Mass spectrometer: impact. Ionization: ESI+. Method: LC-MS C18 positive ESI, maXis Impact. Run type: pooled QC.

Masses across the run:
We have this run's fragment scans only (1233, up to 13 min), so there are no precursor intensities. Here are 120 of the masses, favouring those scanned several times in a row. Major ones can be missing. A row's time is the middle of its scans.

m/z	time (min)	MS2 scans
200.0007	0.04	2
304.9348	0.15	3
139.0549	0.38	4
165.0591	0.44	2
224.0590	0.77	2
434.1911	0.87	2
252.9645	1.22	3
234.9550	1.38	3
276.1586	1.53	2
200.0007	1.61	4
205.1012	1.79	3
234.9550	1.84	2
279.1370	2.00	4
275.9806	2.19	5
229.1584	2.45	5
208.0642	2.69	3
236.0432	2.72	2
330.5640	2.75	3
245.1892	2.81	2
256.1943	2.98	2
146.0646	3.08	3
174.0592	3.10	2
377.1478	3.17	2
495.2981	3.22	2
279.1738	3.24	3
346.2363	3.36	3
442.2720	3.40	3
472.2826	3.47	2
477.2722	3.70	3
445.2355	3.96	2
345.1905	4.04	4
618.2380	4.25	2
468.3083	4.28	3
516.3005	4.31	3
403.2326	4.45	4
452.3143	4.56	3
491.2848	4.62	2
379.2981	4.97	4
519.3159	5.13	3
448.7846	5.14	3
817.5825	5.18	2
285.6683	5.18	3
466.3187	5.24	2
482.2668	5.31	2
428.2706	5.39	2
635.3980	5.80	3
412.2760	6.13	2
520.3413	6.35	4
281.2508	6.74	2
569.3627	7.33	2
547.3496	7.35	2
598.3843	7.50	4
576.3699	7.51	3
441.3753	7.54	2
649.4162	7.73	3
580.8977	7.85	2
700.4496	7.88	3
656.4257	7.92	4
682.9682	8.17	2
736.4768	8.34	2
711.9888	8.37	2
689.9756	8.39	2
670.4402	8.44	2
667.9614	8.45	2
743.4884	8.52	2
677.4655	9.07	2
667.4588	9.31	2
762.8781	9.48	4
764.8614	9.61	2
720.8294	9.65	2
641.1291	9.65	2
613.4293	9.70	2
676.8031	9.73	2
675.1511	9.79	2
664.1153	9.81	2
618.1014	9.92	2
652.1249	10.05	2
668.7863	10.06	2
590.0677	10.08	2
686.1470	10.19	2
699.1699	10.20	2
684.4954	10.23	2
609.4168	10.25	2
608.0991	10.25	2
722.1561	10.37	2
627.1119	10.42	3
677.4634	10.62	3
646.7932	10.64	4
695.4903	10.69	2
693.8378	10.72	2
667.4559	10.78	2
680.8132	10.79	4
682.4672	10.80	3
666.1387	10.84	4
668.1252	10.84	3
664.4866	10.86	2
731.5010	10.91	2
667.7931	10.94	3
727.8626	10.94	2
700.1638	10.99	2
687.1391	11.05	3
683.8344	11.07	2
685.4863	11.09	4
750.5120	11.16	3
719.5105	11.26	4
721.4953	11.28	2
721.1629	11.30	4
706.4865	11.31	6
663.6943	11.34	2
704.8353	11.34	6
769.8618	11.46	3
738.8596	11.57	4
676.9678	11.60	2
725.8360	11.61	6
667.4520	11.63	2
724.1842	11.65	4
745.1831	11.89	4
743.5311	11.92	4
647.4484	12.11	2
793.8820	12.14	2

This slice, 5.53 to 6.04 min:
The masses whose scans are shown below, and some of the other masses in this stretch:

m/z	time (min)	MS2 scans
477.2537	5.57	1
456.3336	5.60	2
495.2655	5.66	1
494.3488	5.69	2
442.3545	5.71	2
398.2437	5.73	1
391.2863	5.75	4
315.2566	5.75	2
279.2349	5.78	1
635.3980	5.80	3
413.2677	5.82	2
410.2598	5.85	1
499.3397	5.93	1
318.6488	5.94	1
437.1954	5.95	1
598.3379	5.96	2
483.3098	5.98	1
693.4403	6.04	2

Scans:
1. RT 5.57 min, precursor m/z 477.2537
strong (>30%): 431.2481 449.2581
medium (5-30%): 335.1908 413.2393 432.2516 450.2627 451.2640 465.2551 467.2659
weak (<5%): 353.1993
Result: Mass differences fit CO to 449.2581, CH2O2 to 431.2481, CH2O2 + H2O to 413.2393.

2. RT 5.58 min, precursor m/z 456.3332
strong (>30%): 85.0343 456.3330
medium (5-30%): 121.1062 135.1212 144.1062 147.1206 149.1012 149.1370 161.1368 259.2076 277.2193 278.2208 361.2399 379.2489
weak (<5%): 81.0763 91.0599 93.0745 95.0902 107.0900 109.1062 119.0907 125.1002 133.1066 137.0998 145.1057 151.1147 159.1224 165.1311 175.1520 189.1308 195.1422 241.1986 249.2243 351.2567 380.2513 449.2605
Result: Ion formula probably C25H46NO6+.

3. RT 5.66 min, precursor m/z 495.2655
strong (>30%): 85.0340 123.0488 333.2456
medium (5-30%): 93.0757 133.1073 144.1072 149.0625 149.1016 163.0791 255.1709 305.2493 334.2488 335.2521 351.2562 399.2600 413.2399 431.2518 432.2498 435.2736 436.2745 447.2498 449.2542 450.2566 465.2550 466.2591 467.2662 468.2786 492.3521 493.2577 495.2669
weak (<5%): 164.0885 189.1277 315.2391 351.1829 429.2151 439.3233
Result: Mass differences fit CH2O to 465.2550, CH2O2 + H2O to 431.2518.

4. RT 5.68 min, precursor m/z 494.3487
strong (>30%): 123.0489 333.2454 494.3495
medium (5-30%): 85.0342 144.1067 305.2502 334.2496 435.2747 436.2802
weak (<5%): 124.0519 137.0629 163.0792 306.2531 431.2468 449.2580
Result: Ion formula probably C28H48NO6+. This scan alone may not settle the call.

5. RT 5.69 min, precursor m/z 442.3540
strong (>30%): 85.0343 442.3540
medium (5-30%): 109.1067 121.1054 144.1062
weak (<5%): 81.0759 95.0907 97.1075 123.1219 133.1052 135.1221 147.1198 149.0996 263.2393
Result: Ion formula probably C25H48NO5+.

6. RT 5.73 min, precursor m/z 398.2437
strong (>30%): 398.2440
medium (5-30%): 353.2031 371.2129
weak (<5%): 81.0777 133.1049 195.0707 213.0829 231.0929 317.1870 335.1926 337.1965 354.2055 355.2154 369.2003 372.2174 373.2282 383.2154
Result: Ion formula probably C21H33N3NaO3+. This ion alone may not settle the call.

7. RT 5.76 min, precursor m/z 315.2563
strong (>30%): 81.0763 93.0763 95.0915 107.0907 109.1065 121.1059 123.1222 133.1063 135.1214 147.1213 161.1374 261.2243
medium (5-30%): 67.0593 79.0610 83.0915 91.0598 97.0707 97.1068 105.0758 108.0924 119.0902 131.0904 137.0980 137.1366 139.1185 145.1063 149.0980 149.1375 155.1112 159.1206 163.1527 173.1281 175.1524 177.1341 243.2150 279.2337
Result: Likely formula C18H34O4 ([M+H]+, ion C18H35O4+). Some main peaks are unassigned, so the spectrum may be mixed.

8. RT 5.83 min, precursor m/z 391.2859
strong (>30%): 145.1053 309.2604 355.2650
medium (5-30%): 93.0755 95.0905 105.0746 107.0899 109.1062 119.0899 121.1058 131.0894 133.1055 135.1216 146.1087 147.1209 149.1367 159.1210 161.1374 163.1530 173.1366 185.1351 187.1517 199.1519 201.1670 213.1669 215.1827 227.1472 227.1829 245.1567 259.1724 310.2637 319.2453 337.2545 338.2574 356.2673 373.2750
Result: Composition C24H39O4+; not identified further. This scan alone may not settle the call.

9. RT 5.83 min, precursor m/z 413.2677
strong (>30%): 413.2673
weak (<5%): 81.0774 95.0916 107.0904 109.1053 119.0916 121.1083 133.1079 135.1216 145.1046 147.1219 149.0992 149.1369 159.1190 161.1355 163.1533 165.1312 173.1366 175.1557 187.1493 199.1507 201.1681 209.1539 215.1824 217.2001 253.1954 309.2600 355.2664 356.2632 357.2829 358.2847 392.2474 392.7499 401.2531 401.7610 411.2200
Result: Ion formula probably C24H38NaO4+.

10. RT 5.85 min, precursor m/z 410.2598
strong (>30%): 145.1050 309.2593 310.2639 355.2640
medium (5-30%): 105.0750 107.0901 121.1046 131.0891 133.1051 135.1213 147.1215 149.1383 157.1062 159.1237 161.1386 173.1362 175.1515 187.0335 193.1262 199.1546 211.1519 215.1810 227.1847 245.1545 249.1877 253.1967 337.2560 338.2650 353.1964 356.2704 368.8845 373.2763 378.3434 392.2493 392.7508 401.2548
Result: Mass differences fit H2O to 392.2493. Small ions: 159.1237 C6H15N4O+.

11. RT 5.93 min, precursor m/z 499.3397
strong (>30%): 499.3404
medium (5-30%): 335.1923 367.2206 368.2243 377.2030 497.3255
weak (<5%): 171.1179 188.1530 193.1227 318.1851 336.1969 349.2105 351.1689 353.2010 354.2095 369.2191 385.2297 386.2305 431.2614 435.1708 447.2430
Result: Ion formula probably C29H48NaO5+. This scan alone may not settle the call.

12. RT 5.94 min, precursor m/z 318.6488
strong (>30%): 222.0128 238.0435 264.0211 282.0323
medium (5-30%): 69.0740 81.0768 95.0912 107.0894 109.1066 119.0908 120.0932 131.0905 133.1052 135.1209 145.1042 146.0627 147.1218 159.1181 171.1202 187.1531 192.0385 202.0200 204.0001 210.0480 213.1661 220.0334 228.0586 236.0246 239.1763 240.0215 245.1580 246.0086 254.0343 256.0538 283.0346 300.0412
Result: No annotation.

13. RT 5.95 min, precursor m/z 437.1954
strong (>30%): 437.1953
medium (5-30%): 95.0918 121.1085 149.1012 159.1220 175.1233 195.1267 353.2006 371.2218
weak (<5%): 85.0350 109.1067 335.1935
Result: Ion formula probably C24H30NaO6+. This ion alone may not settle the call.

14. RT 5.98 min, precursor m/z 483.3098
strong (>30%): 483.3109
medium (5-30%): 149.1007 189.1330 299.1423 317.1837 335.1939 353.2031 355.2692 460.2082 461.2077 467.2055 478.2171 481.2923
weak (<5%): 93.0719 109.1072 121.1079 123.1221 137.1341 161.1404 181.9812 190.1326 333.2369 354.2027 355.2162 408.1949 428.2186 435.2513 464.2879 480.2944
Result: Small ions: 161.1404 C6H17N4O+, 137.1341 C10H17+, 93.0719 C7H9+.

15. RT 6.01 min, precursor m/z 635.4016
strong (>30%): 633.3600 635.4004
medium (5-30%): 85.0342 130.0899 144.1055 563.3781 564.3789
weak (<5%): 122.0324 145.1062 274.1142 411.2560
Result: Ion formula probably C30H60NaO12+. This ion alone may not settle the call.

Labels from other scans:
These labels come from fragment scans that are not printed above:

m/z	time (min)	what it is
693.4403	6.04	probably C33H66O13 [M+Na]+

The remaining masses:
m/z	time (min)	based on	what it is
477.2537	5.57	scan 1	not assigned
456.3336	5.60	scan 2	tentatively C25H46NO6+
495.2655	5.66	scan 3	not assigned
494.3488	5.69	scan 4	tentatively C28H48NO6+
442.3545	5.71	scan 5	tentatively C25H48NO5+
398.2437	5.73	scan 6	tentatively C21H33N3NaO3+
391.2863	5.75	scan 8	probably C24H39O4+
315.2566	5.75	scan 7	probably C18H34O4 [M+H]+ (the spectrum may be mixed)
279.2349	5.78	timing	probably [M+H-2H2O]+ of the molecule that gives 315.2566 (C18H34O4)
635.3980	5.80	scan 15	tentatively C30H60NaO12+
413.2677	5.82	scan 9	tentatively C24H38NaO4+
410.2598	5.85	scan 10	not assigned
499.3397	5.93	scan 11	tentatively C29H48NaO5+
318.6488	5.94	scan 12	not assigned
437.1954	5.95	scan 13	tentatively C24H30NaO6+
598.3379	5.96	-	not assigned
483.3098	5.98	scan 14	not assigned

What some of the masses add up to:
- At 5.75 min, 2 masses probably come from one molecule, C18H34O4: 315.2566 [M+H]+ and 279.2349 [M+H-2H2O]+.